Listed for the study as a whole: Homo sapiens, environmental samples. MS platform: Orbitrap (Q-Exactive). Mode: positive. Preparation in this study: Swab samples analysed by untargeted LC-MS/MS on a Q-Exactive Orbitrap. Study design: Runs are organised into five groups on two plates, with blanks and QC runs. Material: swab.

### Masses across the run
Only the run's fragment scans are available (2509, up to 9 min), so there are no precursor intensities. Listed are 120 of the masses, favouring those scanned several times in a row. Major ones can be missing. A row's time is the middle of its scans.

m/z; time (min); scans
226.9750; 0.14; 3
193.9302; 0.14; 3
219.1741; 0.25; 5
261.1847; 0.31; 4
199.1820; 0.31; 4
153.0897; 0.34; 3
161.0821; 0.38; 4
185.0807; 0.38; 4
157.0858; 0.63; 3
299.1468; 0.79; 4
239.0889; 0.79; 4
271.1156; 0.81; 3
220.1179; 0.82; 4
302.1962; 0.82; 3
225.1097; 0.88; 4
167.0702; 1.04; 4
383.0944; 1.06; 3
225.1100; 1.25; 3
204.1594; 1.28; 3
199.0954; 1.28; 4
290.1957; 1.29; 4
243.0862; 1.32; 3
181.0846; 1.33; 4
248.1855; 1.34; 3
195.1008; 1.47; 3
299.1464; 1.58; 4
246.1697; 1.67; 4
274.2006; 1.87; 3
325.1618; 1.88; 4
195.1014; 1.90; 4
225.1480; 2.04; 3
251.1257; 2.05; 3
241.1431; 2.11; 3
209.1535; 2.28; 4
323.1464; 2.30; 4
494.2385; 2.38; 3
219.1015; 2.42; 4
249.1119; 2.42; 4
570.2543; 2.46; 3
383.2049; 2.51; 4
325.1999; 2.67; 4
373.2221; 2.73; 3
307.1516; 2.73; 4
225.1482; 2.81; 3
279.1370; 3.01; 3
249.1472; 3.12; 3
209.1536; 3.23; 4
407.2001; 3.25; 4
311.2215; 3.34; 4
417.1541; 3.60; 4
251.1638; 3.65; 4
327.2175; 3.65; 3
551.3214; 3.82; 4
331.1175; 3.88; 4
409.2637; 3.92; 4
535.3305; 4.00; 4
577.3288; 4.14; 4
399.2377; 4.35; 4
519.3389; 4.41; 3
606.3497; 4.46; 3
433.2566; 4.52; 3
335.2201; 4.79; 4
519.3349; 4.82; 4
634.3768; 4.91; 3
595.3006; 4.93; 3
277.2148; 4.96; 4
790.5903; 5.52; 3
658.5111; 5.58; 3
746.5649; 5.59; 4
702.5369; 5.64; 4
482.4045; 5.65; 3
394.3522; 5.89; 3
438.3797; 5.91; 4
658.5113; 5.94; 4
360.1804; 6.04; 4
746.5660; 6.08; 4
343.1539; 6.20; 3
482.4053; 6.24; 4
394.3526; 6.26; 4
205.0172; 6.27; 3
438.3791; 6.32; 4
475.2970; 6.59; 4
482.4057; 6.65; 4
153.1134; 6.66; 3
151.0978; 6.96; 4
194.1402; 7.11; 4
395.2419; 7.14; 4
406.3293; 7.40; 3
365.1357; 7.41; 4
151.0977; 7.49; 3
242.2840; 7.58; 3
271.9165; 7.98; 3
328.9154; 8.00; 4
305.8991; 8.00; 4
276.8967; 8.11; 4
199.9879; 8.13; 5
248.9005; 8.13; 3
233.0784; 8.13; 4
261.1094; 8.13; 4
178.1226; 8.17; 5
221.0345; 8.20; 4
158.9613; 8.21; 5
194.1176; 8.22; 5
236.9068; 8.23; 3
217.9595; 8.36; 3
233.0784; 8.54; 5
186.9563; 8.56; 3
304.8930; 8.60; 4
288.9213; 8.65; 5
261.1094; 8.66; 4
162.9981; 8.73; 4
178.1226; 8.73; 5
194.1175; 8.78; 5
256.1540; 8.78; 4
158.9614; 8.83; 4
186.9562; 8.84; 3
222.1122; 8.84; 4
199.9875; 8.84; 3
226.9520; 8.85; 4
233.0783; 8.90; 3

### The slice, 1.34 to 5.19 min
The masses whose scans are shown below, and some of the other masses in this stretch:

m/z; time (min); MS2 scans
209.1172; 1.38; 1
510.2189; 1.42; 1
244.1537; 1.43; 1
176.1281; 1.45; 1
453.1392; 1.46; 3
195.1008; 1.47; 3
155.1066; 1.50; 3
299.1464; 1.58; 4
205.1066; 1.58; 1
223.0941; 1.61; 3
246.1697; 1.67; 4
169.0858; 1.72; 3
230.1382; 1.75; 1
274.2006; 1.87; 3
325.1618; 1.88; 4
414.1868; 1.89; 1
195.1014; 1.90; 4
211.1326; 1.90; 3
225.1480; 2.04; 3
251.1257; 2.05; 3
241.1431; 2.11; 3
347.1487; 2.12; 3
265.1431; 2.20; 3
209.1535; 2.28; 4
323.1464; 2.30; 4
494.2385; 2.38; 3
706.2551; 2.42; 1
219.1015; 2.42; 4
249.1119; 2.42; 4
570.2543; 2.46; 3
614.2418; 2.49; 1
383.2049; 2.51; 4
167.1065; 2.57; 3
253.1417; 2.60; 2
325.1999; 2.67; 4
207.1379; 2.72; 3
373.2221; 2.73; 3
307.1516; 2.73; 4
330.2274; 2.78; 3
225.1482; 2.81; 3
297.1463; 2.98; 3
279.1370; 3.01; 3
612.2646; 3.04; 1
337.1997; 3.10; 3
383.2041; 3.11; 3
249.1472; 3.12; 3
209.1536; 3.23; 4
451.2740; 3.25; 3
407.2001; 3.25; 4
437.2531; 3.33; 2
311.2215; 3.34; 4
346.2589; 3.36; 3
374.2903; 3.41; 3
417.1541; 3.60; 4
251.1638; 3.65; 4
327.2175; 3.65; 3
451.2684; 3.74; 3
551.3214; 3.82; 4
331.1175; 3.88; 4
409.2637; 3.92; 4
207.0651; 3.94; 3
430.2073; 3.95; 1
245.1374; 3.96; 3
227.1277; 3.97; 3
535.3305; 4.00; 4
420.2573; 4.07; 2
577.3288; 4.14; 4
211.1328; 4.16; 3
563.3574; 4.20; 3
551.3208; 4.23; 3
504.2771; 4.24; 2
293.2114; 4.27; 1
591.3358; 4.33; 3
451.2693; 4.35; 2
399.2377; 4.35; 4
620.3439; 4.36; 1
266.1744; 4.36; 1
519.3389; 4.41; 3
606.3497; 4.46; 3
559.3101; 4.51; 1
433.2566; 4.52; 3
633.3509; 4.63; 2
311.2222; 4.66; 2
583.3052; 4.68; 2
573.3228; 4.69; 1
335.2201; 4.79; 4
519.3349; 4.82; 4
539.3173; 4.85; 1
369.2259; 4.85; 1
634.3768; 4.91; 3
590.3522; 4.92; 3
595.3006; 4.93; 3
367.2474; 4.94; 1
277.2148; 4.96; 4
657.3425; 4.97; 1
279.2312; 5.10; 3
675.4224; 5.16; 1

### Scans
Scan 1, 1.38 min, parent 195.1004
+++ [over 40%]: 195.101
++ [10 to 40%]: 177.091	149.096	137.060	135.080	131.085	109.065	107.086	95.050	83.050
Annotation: Ion formula C11H15O3+; adduct and structure open.
Annotated peaks: 195.101 C11H15O3+ precursor | 177.091 C11H13O2+ (H2O lost) | 137.060 C8H9O2+ (C3H6O lost) | 131.085 C10H11+ (CH2O2 + H2O lost) | 109.065 C7H9O+ (C4H6O2 lost) | 107.086 C8H11+ (C3H4O3 lost) | 95.050 C6H7O+ | 83.050 C5H7O+

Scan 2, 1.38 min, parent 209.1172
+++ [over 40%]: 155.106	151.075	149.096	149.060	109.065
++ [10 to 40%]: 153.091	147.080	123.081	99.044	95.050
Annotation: Ion formula C12H17O3+; adduct and structure open.
Annotated peaks: 155.106 C9H15O2+ (C3H2O lost) | 151.075 C9H11O2+ (C3H6O lost) | 149.060 C9H9O2+ (C3H8O lost) | 147.080 C10H11O+ (C2H6O2 lost) | 109.065 C7H9O+ | 99.044 C5H7O2+ | 95.050 C6H7O+

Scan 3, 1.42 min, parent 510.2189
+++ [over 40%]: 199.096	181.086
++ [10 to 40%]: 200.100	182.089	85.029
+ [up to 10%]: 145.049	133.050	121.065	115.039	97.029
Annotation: Ion C21H36NO13+, likely [M+NH4]+ of C21H32O13; structure open.
Annotated peaks: 199.096 C10H15O4+ | 181.086 C10H13O3+ | 145.049 C6H9O4+ | 133.050 C5H9O4+ | 121.065 C8H9O+ | 115.039 C5H7O3+ | 97.029 C5H5O2+ | 85.029 C4H5O2+

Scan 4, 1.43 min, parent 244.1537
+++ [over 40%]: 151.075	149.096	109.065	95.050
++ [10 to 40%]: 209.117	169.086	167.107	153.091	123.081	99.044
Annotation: Ion C12H22NO4+, likely [M+NH4]+ of C12H18O4; structure open.
Annotated peaks: 209.117 C12H17O3+ (H2O + NH3 lost) | 169.086 C9H13O3+ (C3H9NO lost) | 167.107 C10H15O2+ (C2H7NO2 lost) | 151.075 C9H11O2+ | 109.065 C7H9O+ | 99.044 C5H7O2+ | 95.050 C6H7O+

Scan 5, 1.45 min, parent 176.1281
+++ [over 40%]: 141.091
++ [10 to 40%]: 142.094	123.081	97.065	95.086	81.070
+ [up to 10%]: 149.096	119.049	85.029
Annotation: Ion C8H18NO3+, likely [M+NH4]+ of C8H14O3; structure open.
Annotated peaks: 141.091 C8H13O2+ (H2O + NH3 lost) | 97.065 C6H9O+ | 95.086 C7H11+ | 85.029 C4H5O2+ | 81.070 C6H9+

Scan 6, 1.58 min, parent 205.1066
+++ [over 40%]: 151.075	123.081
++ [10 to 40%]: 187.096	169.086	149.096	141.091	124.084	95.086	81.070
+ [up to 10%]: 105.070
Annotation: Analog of Hydroxysebacic acid (O=C(O)CCCCCCC(O)CC(=O)O); mass difference -14.0157, -CH2. Ion C9H17O5+, neutral C9H16O5. The link is tentative.
Annotated peaks: 187.096 C9H15O4+ (H2O lost) | 169.086 C9H13O3+ (2 H2O lost) | 151.075 C9H11O2+ (3 H2O lost) | 141.091 C8H13O2+ (CH2O2 + H2O lost) | 105.070 C8H9+ | 95.086 C7H11+ | 81.070 C6H9+

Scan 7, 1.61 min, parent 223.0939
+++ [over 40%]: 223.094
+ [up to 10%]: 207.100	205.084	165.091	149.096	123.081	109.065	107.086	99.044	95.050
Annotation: Ion C10H16NaO4+, likely [M+Na]+ of C10H16O4; structure open.
Annotated peaks: 223.094 C10H16NaO4+ precursor | 205.084 C10H14NaO3+ (H2O lost) | 165.091 C10H13O2+ | 109.065 C7H9O+ | 107.086 C8H11+ | 99.044 C5H7O2+ | 95.050 C6H7O+

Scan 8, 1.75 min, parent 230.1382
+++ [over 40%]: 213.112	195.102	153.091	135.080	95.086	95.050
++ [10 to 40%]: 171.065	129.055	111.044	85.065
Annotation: Ion formula C11H20NO4+; adduct and structure open.
Annotated peaks: 213.112 C11H17O4+ (NH3 lost) | 195.102 C11H15O3+ (H2O + NH3 lost) | 171.065 C8H11O4+ (C3H9N lost) | 129.055 C6H9O3+ | 111.044 C6H7O2+ | 95.086 C7H11+ | 95.050 C6H7O+ | 85.065 C5H9O+

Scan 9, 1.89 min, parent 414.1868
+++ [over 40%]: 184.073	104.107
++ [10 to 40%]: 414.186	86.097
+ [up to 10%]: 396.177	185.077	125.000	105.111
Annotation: A weak lead: LPC 8:1;O2, C16H32NO9P, [M+H]+.
Annotated peaks: 414.186 C16H33NO9P+ precursor | 396.177 C16H31NO8P+ (H2O lost) | 184.073 C5H15NO4P+ | 125.000 C2H6O4P+ | 104.107 C5H14NO+ | 86.097 C5H12N+

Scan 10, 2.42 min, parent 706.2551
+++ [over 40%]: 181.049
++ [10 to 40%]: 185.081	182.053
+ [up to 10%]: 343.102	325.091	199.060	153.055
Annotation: Ion C30H44NO18+, likely [M+NH4]+ of C30H40O18; structure open. Likely class: Tannins.
Annotated peaks: 343.102 C15H19O9+ | 325.091 C15H17O8+ | 199.060 C9H11O5+ | 185.081 C9H13O4+ | 181.049 C9H9O4+ | 153.055 C8H9O3+

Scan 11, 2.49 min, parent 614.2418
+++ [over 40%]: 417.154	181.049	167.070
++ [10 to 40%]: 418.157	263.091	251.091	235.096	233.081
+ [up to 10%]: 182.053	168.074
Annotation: [M+NH4]+ of C28H36O14; a weak lead is COc1cc(C(=O)C2COC(c3cc(OC)c(OC4OC(CO)C(O)C(O)C4O)c(OC)c3)C2CO)cc(OC)c1O or something close to it. Likely class: Lignan glycosides.
Annotated peaks: 417.154 C22H25O8+ | 263.091 C14H15O5+ | 251.091 C13H15O5+ | 235.096 C13H15O4+ | 233.081 C13H13O4+ | 181.049 C9H9O4+ | 167.070 C9H11O3+

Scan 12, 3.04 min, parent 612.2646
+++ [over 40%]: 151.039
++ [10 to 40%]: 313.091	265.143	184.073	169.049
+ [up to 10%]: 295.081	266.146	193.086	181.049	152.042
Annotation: Ion C29H42NO13+, likely [M+NH4]+ of C29H38O13; structure open.
Annotated peaks: 313.091 C14H17O8+ | 295.081 C14H15O7+ | 265.143 C15H21O4+ | 193.086 C11H13O3+ | 181.049 C9H9O4+ | 169.049 C8H9O4+ | 151.039 C8H7O3+
Possible structures for C29H38O13 [M+NH4]+ (probability): COc1cc(C(=O)OCC2OC(OC3CC4(C)COC(C)(C3)C4(O)C=CC(C)=CC(=O)O)C(O)C(O)C2O)ccc1O 0.44 | not listed 0.56

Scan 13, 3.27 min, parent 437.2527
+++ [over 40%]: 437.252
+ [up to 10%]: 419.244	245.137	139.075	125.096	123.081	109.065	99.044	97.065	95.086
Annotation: Formula only (level 4): C24H36O7, [M+H]+.
Annotated peaks: 437.252 C24H37O7+ precursor | 419.244 C24H35O6+ (H2O lost) | 245.137 C12H21O5+ | 139.075 C8H11O2+ | 109.065 C7H9O+ | 99.044 C5H7O2+ | 97.065 C6H9O+ | 95.086 C7H11+

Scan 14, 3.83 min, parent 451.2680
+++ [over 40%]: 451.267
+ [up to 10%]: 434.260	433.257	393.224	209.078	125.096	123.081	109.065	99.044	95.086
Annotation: The ion is best explained as C25H39O7+.
Annotated peaks: 451.267 C25H39O7+ precursor | 433.257 C25H37O6+ (H2O lost) | 109.065 C7H9O+ | 99.044 C5H7O2+ | 95.086 C7H11+

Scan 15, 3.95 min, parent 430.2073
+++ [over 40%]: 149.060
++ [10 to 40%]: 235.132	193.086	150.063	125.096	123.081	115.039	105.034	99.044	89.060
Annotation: Ion C20H32NO9+, likely [M+NH4]+ of C20H28O9; structure open. Likely class: Benzene and substituted derivatives.
Annotated peaks: 235.132 C14H19O3+ | 193.086 C11H13O3+ | 149.060 C9H9O2+ | 115.039 C5H7O3+ | 105.034 C7H5O+ | 99.044 C5H7O2+ | 89.060 C4H9O2+
Possible structures for C20H28O9 [M+NH4]+ (probability): O=C(CCCC(=O)OCCOCCOC(=O)c1ccccc1)OCCOCCO (in silico) 0.13 | not listed 0.87

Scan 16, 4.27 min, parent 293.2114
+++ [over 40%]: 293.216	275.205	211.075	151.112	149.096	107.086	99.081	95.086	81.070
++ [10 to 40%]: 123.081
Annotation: Ion C18H29O3+, likely [M+H]+ of C18H28O3; structure open.
Annotated peaks: 151.112 C10H15O+ | 107.086 C8H11+ | 99.081 C6H11O+ | 95.086 C7H11+ | 81.070 C6H9+

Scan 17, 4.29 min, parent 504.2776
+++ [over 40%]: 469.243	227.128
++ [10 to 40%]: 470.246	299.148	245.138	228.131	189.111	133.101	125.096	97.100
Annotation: No annotation.

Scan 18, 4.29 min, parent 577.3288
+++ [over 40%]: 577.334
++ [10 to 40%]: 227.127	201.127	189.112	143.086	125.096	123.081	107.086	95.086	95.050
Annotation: Small ions: 143.086 C11H11+, 107.086 C8H11+, 95.086 C7H11+, 95.050 C6H7O+.

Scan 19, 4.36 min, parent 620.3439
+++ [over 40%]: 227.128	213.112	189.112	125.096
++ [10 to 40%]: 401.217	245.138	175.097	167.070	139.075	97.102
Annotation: Small ions: 97.102 C7H13+. Candidate ion formulas, none certain: C33H50NO10+ 0.27.

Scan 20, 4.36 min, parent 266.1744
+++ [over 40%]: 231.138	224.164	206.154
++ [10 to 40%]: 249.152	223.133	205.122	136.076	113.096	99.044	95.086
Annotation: Ion formula C15H24NO3+; adduct and structure open.
Annotated peaks: 231.138 C15H19O2+ (H2O + NH3 lost) | 224.164 C13H22NO2+ (C2H2O lost) | 223.133 C13H19O3+ (C2H5N lost) | 206.154 C13H20NO+ (C2H4O2 lost) | 205.122 C13H17O2+ (C2H7NO lost) | 136.076 C8H10NO+ | 113.096 C7H13O+ | 99.044 C5H7O2+ | 95.086 C7H11+

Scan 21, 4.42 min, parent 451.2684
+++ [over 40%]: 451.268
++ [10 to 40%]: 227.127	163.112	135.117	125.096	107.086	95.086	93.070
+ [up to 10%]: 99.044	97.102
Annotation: Ion formula C25H39O7+; adduct and structure open.
Annotated peaks: 451.268 C25H39O7+ precursor | 227.127 C12H19O4+ | 163.112 C11H15O+ | 135.117 C10H15+ | 107.086 C8H11+ | 99.044 C5H7O2+ | 97.102 C7H13+ | 95.086 C7H11+ | 93.070 C7H9+

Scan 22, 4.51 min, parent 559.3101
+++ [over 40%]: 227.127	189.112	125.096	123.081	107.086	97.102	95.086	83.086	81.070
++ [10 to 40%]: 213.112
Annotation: Best formula C28H46O11 as [M+H]+; not identified further.
Annotated peaks: 227.127 C12H19O4+ | 213.112 C11H17O4+ | 189.112 C9H17O4+ | 107.086 C8H11+ | 97.102 C7H13+ | 95.086 C7H11+ | 83.086 C6H11+ | 81.070 C6H9+

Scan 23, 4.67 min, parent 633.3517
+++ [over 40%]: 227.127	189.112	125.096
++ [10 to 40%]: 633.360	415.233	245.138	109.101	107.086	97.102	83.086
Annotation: Small ions: 109.101 C8H13+, 107.086 C8H11+, 97.102 C7H13+, 83.086 C6H11+.

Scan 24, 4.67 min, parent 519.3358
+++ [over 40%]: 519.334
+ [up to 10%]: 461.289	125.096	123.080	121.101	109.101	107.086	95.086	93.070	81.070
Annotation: Small ions: 109.101 C8H13+, 107.086 C8H11+, 95.086 C7H11+, 93.070 C7H9+, 81.070 C6H9+. Candidate ion formulas, none certain: C27H53O5P2+ 0.38.

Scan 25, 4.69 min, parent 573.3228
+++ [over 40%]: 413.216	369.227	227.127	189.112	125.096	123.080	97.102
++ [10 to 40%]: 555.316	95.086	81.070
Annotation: Tentative composition C25H45N6O9+. This spectrum alone may not be enough to confirm it.
Annotated peaks: 555.316 C25H43N6O8+ (H2O lost) | 413.216 C21H33O8+ | 369.227 C20H33O6+ | 227.127 C12H19O4+ | 189.112 C9H17O4+ | 97.102 C7H13+ | 95.086 C7H11+ | 81.070 C6H9+

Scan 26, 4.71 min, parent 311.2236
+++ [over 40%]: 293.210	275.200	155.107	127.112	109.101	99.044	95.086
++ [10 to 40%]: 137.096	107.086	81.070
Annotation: Small ions: 137.096 C9H13O+, 127.112 C8H15O+, 109.101 C8H13+, 107.086 C8H11+, 99.044 C5H7O2+, 95.086 C7H11+, 81.070 C6H9+.

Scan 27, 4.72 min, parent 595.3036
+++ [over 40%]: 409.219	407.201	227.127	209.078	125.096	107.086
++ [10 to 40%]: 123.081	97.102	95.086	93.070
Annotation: Small ions: 107.086 C8H11+, 97.102 C7H13+, 95.086 C7H11+, 93.070 C7H9+.

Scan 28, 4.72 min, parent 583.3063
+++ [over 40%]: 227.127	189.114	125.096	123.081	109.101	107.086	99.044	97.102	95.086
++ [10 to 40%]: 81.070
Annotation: Tentative composition C28H48NaO11+. Another ion of the same compound would help confirm this.
Annotated peaks: 227.127 C12H19O4+ | 109.101 C8H13+ | 107.086 C8H11+ | 99.044 C5H7O2+ | 97.102 C7H13+ | 95.086 C7H11+ | 81.070 C6H9+

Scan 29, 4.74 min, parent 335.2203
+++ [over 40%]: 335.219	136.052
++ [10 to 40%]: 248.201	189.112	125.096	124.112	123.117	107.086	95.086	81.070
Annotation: Small ions: 124.112 C8H14N+, 123.117 C9H15+, 107.086 C8H11+, 95.086 C7H11+, 81.070 C6H9+.

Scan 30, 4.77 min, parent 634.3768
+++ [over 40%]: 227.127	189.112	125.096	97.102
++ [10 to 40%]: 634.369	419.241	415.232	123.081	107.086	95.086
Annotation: Tentative composition C31H56NO12+.
Annotated peaks: 415.232 C21H35O8+ | 227.127 C12H19O4+ | 189.112 C9H17O4+ | 107.086 C8H11+ | 97.102 C7H13+ | 95.086 C7H11+

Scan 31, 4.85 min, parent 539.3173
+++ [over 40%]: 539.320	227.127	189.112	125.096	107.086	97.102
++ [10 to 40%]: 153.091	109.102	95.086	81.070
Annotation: Tentative composition C27H48NaO9+. Another ion of the same compound would help confirm this.
Annotated peaks: 539.320 C27H48NaO9+ precursor | 227.127 C12H19O4+ | 189.112 C9H17O4+ | 109.102 C8H13+ | 107.086 C8H11+ | 97.102 C7H13+ | 95.086 C7H11+ | 81.070 C6H9+

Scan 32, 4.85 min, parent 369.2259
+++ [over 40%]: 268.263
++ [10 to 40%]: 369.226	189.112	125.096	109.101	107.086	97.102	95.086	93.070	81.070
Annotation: Tentative composition C20H33O6+. Another ion of the same compound would help confirm this.
Annotated peaks: 369.226 C20H33O6+ precursor | 189.112 C9H17O4+ | 109.101 C8H13+ | 107.086 C8H11+ | 97.102 C7H13+ | 95.086 C7H11+ | 93.070 C7H9+ | 81.070 C6H9+

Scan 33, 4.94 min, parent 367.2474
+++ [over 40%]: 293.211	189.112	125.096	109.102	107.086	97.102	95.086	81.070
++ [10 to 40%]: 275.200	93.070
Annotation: Tentative composition C21H35O5+.
Annotated peaks: 293.211 C18H29O3+ (C3H6O2 lost) | 275.200 C18H27O2+ (C3H8O3 lost) | 189.112 C9H17O4+ | 109.102 C8H13+ | 107.086 C8H11+ | 97.102 C7H13+ | 95.086 C7H11+ | 93.070 C7H9+ | 81.070 C6H9+

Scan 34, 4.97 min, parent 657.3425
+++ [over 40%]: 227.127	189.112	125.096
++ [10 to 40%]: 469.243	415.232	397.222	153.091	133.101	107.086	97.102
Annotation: Level 4: C31H42F2N10O4 | [M+H]+.
Annotated peaks: 227.127 C12H19O4+ | 189.112 C9H17O4+ | 97.102 C7H13+

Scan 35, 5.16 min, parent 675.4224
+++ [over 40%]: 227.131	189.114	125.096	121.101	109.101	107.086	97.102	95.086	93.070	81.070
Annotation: Small ions: 109.101 C8H13+, 107.086 C8H11+, 97.102 C7H13+, 95.086 C7H11+, 93.070 C7H9+, 81.070 C6H9+.

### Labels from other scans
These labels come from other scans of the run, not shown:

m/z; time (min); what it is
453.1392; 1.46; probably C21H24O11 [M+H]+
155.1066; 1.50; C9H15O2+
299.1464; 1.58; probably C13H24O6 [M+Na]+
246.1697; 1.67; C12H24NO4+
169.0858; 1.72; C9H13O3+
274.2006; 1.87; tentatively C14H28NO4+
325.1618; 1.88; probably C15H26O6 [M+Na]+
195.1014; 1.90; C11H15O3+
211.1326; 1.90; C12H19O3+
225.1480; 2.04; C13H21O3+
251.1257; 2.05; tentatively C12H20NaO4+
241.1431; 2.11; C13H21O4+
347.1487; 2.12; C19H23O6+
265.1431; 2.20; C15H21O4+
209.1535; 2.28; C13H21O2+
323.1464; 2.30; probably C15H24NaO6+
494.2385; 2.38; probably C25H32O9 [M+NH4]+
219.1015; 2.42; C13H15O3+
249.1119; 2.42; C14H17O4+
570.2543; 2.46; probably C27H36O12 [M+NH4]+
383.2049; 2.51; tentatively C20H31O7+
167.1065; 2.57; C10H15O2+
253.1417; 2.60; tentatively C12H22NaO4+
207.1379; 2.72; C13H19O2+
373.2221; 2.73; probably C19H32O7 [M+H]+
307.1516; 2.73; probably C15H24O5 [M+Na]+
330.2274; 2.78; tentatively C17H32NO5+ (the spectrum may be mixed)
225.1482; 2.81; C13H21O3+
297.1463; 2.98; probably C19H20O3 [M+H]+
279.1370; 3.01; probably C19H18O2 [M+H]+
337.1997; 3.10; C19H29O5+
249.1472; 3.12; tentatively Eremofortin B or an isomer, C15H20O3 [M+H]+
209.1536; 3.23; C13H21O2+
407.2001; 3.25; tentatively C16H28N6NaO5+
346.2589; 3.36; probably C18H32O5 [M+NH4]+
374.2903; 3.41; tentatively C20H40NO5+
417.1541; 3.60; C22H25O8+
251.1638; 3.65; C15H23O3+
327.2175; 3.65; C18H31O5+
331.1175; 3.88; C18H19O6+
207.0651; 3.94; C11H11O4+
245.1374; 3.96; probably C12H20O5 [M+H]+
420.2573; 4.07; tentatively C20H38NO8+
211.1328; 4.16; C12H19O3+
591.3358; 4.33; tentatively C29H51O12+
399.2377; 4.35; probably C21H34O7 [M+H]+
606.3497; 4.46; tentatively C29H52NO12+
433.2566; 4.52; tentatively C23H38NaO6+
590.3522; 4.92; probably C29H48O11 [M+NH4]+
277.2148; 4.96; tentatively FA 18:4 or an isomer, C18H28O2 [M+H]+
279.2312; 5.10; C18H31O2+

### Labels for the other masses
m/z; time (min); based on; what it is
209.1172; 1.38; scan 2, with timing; probably [M+H-H2O]+ of the molecule that gives 244.1537 (C12H18O4)
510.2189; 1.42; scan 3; probably C21H32O13 [M+NH4]+
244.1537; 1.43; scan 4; probably C12H18O4 [M+NH4]+
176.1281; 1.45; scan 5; probably C8H14O3 [M+NH4]+
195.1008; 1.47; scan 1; C11H15O3+
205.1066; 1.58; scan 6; C9H17O5+
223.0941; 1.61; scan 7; probably C10H16O4 [M+Na]+
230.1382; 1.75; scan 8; C11H20NO4+
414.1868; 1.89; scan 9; tentatively LPC 8:1;O2, C16H32NO9P [M+H]+
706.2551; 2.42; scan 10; probably C30H40O18 [M+NH4]+
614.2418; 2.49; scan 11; tentatively COc1cc(C(=O)C2COC(c3cc(OC)c(OC4OC(CO)C(O)C(O)C4O)c(OC)c3)C2CO)cc(OC)c1O or an isomer, C28H36O14 [M+NH4]+
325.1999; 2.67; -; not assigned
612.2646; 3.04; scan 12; probably C29H38O13 [M+NH4]+
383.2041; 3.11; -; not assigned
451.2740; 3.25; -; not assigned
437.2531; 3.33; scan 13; probably C24H36O7 [M+H]+
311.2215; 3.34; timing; probably [M+H-H2O]+ of the molecule that gives 346.2589 (C18H32O5)
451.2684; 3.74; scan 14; C25H39O7+
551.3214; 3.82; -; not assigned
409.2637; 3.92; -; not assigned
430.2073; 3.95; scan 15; probably C20H28O9 [M+NH4]+
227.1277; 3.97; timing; probably [M+H-H2O]+ of the molecule that gives 245.1374 (C12H20O5)
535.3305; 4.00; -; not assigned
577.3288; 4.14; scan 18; not assigned
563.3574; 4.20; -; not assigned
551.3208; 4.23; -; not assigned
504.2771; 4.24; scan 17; not assigned
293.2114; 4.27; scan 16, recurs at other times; probably C18H28O3 [M+H]+ (perhaps background, or a peak's tail)
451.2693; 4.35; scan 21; C25H39O7+
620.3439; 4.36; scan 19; not assigned
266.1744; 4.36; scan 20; C15H24NO3+
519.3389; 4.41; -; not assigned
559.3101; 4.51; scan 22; probably C28H46O11 [M+H]+
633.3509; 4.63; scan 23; not assigned
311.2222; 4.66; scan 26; not assigned
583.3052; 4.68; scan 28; tentatively C28H48NaO11+
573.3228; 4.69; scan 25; tentatively C25H45N6O9+
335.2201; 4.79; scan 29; not assigned
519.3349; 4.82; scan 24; not assigned
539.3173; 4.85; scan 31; tentatively C27H48NaO9+
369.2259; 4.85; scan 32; tentatively C20H33O6+
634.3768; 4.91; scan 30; tentatively C31H56NO12+
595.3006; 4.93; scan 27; not assigned
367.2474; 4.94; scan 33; tentatively C21H35O5+
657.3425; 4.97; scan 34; probably C31H42F2N10O4 [M+H]+
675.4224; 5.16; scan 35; not assigned

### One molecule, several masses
- At 1.43 min, 2 masses probably come from one molecule, C12H18O4: 244.1537 [M+NH4]+ and 209.1172 [M+H-H2O]+.
- At 3.36 min, 2 masses probably come from one molecule, C18H32O5: 346.2589 [M+NH4]+ and 311.2215 [M+H-H2O]+.
- At 3.96 min, 2 masses probably come from one molecule, C12H20O5: 245.1374 [M+H]+ and 227.1277 [M+H-H2O]+.